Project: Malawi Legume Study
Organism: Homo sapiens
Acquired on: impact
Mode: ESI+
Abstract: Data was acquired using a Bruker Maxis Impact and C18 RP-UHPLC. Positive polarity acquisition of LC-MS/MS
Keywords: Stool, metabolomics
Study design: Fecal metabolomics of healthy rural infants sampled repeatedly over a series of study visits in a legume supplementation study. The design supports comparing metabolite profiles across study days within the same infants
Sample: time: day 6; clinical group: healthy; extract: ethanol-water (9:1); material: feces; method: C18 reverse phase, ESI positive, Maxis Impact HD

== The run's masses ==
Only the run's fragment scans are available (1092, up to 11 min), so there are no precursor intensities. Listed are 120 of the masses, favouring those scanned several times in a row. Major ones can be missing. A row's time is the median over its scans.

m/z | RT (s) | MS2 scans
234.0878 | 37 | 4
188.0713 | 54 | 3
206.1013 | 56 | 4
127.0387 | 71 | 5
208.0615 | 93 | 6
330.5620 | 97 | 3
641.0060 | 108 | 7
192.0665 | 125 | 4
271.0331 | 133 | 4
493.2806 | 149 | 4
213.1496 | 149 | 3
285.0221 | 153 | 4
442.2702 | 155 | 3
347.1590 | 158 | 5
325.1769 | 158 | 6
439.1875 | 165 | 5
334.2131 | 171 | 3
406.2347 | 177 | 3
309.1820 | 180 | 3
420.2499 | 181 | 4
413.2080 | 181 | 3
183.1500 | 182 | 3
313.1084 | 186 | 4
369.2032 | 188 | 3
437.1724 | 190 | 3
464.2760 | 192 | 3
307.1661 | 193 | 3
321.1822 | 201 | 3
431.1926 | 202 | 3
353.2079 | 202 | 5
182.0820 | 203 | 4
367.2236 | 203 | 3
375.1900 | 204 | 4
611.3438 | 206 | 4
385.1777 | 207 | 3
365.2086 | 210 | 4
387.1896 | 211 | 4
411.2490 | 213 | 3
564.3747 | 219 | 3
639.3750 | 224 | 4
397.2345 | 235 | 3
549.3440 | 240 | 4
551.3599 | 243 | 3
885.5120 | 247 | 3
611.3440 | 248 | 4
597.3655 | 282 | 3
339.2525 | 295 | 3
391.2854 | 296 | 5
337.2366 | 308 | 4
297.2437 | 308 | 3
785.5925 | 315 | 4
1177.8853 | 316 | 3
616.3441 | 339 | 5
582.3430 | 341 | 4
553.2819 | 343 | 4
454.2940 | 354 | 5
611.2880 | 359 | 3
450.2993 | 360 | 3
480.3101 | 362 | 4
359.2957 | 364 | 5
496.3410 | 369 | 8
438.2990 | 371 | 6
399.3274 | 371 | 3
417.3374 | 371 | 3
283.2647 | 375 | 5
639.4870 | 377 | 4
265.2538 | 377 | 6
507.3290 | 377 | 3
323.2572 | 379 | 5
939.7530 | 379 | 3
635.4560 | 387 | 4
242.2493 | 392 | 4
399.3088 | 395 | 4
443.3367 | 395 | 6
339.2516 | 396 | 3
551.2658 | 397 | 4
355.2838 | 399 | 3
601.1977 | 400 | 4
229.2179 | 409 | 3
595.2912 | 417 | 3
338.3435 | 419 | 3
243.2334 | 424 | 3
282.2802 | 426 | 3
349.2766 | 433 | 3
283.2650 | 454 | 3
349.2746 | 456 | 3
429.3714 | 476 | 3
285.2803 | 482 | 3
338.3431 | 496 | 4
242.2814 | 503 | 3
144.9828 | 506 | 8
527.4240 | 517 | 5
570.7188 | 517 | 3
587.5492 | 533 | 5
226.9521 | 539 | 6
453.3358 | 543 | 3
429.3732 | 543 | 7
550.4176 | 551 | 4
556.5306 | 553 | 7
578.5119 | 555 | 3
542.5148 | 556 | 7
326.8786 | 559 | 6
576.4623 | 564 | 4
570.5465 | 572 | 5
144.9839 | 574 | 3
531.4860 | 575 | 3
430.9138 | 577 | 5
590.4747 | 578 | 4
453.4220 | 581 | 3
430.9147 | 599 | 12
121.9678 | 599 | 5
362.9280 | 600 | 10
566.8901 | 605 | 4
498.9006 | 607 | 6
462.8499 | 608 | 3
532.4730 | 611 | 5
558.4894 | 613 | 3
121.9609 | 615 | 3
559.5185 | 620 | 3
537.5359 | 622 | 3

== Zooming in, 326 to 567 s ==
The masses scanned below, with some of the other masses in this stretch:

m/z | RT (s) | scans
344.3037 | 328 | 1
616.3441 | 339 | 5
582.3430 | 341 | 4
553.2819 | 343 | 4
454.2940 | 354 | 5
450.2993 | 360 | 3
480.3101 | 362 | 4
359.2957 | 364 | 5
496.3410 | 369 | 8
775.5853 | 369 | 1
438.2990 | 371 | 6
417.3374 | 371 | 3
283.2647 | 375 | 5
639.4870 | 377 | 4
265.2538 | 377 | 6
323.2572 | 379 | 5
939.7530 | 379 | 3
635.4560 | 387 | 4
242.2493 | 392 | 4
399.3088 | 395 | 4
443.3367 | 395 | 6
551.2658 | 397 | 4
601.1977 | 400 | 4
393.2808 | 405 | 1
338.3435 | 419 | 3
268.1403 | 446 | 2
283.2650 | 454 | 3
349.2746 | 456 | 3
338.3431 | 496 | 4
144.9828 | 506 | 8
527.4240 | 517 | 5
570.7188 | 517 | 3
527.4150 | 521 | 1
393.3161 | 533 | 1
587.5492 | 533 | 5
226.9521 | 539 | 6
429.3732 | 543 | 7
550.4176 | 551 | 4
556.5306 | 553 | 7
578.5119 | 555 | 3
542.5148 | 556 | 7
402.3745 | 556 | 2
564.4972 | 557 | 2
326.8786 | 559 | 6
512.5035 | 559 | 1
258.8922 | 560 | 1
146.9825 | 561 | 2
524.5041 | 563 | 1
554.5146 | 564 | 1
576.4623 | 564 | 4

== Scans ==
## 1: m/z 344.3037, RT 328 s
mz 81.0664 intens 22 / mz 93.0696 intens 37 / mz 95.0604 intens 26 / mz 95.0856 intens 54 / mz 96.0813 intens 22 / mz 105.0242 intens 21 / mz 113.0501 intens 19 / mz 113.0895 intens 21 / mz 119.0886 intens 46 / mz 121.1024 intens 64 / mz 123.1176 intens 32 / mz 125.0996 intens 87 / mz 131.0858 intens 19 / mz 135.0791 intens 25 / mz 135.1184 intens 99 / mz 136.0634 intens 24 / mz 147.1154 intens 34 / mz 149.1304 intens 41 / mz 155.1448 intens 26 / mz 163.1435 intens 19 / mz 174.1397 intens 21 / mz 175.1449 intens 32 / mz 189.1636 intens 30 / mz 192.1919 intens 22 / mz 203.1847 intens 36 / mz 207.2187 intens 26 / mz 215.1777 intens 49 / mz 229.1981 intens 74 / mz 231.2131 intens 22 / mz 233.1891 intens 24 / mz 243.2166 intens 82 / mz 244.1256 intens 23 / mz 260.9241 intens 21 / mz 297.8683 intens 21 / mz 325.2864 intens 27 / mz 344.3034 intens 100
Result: By mass alone: 163.1435 C7H19N2O2+, 131.0858 C10H11+, 123.1176 C9H15+, 121.1024 C9H13+, 96.0813 C6H10N+, 95.0856 C7H11+, 95.0604 C5H7N2+, 93.0696 C7H9+. No confident formula. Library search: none.

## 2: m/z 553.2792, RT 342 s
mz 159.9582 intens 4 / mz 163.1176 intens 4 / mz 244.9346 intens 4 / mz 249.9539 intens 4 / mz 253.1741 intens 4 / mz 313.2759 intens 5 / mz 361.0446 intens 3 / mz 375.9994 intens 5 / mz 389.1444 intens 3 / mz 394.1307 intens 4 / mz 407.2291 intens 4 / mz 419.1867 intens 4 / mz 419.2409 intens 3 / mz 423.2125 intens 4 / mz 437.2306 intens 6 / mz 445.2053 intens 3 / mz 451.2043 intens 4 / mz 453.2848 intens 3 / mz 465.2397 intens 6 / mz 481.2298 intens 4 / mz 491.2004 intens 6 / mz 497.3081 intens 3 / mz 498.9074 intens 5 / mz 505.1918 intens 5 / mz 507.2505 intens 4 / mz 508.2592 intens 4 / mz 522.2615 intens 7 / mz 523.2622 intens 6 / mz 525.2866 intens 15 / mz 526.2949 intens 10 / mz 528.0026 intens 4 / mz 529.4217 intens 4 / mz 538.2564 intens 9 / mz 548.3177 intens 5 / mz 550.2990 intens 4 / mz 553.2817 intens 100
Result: Mass differences fit CO to 525.2866, CH3NO to 508.2592. No confident formula. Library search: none.

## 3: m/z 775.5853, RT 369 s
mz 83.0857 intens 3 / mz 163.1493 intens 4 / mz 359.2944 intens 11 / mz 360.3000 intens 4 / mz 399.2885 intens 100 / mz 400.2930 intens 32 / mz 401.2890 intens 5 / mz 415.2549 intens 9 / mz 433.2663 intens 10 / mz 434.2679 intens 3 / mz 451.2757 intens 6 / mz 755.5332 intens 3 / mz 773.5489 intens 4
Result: Ion formula C48H80NaO6+; adduct and structure open.

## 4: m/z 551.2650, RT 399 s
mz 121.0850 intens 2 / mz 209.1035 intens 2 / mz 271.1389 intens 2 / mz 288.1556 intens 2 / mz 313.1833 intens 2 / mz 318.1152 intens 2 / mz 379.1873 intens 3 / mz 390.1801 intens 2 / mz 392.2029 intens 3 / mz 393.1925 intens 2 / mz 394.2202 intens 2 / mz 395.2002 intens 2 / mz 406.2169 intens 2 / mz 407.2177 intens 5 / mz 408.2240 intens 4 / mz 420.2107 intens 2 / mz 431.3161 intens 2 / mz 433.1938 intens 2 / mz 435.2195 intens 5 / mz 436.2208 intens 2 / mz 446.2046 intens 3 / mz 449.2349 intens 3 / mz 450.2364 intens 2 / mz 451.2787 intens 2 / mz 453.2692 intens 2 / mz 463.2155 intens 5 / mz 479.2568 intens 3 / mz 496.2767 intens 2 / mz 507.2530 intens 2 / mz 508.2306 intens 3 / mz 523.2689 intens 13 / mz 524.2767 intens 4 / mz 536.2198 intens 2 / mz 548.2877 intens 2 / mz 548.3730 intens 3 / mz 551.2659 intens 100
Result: Mass differences fit CO to 523.2689. By mass alone: 121.0850 C5H13O3+. No confident formula. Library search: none.

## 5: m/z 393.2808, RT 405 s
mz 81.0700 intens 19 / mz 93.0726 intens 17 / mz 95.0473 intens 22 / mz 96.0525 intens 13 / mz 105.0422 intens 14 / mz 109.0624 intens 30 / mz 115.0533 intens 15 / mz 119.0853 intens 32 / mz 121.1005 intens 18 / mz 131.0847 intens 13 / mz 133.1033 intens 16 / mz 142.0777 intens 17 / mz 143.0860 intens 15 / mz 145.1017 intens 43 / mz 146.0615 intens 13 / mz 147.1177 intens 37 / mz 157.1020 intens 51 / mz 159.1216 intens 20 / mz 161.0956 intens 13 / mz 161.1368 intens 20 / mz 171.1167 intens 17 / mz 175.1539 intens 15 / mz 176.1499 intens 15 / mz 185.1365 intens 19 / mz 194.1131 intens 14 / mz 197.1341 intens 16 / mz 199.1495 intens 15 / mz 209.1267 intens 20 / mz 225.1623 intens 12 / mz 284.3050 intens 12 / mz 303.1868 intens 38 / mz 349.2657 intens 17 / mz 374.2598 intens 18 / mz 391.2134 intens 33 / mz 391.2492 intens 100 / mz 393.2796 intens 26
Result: By mass alone: 171.1167 C13H15+, 157.1020 C12H13+, 147.1177 C11H15+, 145.1017 C11H13+, 143.0860 C11H11+, 119.0853 C9H11+, 81.0700 C6H9+. No confident formula. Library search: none.

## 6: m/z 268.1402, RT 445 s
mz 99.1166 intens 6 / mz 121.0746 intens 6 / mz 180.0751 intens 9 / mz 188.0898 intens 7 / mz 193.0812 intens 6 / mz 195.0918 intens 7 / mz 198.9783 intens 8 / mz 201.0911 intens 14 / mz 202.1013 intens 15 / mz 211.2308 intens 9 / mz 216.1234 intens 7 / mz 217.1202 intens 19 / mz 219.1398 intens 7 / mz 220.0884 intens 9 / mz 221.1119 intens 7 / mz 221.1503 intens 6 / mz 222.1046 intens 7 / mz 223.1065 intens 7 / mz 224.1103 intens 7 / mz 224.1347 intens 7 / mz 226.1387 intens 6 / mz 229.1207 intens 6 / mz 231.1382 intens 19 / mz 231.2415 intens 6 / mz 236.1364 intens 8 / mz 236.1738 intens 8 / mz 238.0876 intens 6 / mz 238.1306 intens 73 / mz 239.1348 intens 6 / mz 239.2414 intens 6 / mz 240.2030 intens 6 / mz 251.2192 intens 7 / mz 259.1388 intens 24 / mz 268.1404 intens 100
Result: Mass differences fit CH2O to 238.1306. By mass alone: 99.1166 C7H15+. No confident formula. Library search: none.

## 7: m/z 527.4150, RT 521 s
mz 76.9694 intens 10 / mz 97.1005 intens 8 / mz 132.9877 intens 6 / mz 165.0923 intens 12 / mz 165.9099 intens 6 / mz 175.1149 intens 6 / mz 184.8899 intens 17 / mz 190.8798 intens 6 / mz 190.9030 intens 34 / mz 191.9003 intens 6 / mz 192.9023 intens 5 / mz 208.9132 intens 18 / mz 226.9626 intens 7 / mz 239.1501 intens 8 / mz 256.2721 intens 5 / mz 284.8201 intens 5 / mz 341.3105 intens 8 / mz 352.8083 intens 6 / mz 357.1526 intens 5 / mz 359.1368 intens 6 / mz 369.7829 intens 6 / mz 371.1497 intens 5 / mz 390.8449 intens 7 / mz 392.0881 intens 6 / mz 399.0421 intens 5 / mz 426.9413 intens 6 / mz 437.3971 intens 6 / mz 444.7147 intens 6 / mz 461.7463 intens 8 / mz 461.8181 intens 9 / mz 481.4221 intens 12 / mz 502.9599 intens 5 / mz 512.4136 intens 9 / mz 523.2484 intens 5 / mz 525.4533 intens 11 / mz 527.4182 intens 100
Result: By mass alone: 165.0923 C10H13O2+, 97.1005 C7H13+. No confident formula. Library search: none.

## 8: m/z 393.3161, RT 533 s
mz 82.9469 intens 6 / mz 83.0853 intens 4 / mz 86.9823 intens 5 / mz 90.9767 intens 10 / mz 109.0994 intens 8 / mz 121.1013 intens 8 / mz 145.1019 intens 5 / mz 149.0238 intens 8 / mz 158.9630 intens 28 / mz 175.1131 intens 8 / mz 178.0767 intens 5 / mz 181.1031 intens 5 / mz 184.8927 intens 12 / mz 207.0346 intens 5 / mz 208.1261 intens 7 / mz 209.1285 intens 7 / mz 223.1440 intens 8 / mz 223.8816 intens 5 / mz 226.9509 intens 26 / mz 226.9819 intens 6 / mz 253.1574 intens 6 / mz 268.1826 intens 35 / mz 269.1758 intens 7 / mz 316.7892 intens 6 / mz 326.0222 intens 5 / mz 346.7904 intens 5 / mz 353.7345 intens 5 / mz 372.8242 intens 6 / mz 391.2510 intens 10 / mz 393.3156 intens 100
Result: By mass alone: 145.1019 C11H13+, 121.1013 C9H13+, 83.0853 C6H11+. No confident formula. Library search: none.

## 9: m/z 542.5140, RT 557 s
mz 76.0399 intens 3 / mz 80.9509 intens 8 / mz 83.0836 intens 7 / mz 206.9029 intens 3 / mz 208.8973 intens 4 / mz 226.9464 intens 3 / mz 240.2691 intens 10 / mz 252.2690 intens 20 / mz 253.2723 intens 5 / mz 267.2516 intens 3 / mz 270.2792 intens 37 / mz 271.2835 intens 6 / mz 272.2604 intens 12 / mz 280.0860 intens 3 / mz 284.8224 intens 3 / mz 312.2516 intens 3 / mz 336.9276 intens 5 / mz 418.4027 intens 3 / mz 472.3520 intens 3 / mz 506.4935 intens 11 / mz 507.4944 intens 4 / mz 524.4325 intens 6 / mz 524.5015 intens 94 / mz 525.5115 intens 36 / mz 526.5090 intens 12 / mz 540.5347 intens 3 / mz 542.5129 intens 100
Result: Ion C33H68NO4+, likely [M+H]+ of C33H67NO4; structure open. Likely class: Sphingolipids.
Peak formulas, by exact mass: 542.5129 = precursor; 524.5015 = C33H66NO3+ (loss of H2O); 506.4935 = C33H64NO2+ (loss of 2 H2O); 272.2604 = C16H34NO2+; 270.2792 = C17H36NO+; 252.2690 = C17H34N+; 240.2691 = C16H34N+

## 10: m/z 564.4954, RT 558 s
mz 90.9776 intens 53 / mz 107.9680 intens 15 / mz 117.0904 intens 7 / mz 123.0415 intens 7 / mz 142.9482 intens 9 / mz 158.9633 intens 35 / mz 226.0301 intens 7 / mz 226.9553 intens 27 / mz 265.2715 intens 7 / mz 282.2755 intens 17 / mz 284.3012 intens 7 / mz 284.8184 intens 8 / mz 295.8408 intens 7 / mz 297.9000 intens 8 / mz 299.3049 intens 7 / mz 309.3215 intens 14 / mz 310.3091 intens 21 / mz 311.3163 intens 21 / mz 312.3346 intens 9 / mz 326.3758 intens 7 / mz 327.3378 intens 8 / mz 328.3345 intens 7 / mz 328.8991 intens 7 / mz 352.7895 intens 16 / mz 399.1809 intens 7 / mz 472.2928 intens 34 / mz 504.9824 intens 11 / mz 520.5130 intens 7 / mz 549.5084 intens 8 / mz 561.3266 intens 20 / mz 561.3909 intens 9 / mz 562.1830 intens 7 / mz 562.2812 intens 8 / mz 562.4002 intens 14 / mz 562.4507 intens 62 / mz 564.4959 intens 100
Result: Comes out with scan 9, and together they fit one molecule, C33H67NO4, as [M+H]+ there and [M+Na]+ here. The ion is then C33H67NNaO4+.

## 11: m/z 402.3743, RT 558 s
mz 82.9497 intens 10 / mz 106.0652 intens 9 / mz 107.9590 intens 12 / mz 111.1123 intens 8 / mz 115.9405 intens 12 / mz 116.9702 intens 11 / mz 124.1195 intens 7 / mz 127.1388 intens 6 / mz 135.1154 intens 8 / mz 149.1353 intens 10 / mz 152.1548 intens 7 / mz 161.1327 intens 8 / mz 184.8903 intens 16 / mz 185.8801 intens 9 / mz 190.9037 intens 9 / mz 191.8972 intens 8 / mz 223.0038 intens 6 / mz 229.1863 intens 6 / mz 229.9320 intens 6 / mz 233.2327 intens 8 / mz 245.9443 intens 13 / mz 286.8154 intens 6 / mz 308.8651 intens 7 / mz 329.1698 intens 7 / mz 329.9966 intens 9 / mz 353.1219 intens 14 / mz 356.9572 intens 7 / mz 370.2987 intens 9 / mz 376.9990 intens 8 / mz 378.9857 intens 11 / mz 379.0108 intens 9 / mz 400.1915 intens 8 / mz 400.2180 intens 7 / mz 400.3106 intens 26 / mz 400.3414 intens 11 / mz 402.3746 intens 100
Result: Tentative composition C27H48NO+. This scan alone may not settle the call.

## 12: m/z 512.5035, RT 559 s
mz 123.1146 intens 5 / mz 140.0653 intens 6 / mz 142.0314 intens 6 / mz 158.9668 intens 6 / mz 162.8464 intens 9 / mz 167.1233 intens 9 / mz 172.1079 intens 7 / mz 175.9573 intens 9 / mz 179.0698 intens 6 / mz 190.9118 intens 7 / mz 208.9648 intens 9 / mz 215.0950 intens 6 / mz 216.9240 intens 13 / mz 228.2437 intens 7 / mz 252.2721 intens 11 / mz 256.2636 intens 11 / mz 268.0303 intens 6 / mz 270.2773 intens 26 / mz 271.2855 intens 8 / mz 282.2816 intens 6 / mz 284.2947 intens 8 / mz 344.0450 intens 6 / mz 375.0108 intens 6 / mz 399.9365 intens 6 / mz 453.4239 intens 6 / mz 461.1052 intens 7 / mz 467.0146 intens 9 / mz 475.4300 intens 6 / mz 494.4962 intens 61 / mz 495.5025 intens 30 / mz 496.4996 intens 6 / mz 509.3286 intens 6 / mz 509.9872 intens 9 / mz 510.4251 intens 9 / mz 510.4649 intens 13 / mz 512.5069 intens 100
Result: A weak lead: Cer 32:0;O2, C32H65NO3, [M+H]+.

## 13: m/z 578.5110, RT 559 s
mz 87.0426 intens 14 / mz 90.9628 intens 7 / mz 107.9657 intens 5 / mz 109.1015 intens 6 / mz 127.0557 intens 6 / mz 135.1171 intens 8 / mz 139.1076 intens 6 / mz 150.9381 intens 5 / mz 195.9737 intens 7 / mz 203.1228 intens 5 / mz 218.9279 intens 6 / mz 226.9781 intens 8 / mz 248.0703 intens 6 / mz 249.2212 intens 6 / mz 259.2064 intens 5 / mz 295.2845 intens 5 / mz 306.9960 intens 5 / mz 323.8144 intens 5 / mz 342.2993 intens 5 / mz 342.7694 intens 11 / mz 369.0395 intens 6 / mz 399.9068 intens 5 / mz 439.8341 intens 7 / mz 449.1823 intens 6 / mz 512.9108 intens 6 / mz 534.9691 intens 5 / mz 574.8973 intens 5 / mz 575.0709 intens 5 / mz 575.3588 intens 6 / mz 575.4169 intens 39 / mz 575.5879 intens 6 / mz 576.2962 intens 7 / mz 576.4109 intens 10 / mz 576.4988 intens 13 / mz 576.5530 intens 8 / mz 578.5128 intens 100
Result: Tentative composition C34H69NNaO4+. This ion alone may not settle the call.

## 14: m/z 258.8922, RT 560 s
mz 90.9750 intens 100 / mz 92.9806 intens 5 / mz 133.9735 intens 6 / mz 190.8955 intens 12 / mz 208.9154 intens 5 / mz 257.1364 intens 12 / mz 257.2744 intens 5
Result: Reads as inorganic or metal-containing ion.

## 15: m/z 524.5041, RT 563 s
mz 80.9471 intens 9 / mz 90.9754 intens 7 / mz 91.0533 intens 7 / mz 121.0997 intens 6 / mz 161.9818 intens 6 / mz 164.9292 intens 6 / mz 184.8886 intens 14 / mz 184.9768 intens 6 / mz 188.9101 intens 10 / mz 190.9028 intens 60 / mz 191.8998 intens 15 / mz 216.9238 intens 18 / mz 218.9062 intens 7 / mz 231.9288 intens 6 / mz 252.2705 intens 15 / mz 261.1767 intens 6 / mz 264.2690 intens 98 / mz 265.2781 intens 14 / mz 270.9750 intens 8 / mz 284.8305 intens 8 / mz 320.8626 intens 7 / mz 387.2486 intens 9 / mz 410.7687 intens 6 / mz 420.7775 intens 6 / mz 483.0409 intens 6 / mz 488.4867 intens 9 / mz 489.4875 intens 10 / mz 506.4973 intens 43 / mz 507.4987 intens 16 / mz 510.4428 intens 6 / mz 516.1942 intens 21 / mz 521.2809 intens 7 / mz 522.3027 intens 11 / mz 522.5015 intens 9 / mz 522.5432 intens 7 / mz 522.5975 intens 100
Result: Ion formula C33H66NO3+; adduct and structure open.

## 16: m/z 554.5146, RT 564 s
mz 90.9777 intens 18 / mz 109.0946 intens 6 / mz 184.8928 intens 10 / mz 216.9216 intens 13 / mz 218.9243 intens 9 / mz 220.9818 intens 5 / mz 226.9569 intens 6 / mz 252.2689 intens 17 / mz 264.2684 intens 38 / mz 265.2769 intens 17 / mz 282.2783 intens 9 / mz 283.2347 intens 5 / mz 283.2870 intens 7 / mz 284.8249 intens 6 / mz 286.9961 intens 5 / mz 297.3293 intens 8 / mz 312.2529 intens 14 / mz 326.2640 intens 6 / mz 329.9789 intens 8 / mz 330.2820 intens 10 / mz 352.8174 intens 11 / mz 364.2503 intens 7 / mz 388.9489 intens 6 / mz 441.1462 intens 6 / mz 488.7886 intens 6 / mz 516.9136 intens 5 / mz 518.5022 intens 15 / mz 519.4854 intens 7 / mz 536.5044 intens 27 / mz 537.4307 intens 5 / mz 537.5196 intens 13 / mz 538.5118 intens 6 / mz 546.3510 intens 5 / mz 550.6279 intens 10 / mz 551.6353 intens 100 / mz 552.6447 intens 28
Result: Tentative composition C34H68NO4+. Some main peaks are unassigned, so the spectrum may be mixed.

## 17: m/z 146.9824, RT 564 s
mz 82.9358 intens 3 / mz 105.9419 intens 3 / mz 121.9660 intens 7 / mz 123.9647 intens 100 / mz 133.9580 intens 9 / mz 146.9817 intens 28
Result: Reads as inorganic or metal-containing ion.

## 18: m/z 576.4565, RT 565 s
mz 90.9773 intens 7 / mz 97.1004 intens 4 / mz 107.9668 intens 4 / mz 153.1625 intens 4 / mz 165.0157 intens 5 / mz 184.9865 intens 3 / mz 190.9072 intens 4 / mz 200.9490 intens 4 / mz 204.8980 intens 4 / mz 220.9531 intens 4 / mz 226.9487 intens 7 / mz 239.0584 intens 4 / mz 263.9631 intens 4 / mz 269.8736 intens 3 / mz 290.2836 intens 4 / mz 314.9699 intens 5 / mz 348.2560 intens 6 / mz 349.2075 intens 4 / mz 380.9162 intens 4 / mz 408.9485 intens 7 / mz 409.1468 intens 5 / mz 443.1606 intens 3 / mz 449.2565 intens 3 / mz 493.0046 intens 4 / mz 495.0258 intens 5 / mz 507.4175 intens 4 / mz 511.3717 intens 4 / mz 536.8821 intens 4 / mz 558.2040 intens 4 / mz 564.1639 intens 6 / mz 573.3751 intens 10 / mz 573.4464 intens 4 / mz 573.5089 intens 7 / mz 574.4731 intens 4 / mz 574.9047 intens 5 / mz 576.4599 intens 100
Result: Tentative composition C33H63NNaO5+. This ion alone may not settle the call.

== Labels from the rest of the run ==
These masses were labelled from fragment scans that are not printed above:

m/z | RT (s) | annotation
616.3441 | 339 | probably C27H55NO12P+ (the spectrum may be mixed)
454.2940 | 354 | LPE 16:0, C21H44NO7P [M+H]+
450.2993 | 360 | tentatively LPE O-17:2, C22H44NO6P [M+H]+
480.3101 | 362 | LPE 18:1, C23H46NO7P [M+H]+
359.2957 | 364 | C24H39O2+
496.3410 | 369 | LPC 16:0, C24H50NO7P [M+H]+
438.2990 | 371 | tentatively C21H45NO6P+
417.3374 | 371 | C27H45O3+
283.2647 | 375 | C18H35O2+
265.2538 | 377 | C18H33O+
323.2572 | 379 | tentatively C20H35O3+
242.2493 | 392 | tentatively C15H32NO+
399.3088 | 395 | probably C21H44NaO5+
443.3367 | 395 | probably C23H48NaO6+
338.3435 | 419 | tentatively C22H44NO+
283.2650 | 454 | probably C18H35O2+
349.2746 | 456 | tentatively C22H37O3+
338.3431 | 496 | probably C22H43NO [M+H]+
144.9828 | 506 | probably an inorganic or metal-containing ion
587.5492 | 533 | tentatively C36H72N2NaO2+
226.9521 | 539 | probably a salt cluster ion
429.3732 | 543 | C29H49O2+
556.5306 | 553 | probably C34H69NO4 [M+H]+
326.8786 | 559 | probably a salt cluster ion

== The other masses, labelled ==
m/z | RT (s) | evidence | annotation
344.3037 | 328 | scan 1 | not assigned
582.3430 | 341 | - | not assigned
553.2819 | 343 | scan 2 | not assigned
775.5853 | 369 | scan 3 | C48H80NaO6+
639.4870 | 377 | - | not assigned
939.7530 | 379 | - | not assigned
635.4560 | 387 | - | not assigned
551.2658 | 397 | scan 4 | not assigned
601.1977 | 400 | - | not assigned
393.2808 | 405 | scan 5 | not assigned
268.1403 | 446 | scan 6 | not assigned
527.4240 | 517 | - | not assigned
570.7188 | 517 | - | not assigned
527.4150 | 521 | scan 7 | not assigned
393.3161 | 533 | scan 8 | not assigned
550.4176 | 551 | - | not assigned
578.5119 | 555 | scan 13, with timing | probably [M+Na]+ of the molecule that gives 556.5306 (C34H69NO4)
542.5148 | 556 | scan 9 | probably C33H67NO4 [M+H]+
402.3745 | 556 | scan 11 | tentatively C27H48NO+
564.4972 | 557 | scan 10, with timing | probably [M+Na]+ of the molecule that gives 542.5148 (C33H67NO4)
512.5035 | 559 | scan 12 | tentatively Cer 32:0;O2, C32H65NO3 [M+H]+
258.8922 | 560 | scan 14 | probably an inorganic or metal-containing ion
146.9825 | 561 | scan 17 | probably an inorganic or metal-containing ion
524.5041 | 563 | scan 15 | probably C33H66NO3+
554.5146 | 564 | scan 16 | tentatively C34H68NO4+ (the spectrum may be mixed)
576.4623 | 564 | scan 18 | tentatively C33H63NNaO5+

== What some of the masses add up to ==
- At 553 s, 2 masses probably come from one molecule, C34H69NO4: 556.5306 [M+H]+ and 578.5119 [M+Na]+.
- At 556 s, 2 masses probably come from one molecule, C33H67NO4: 542.5148 [M+H]+ and 564.4972 [M+Na]+.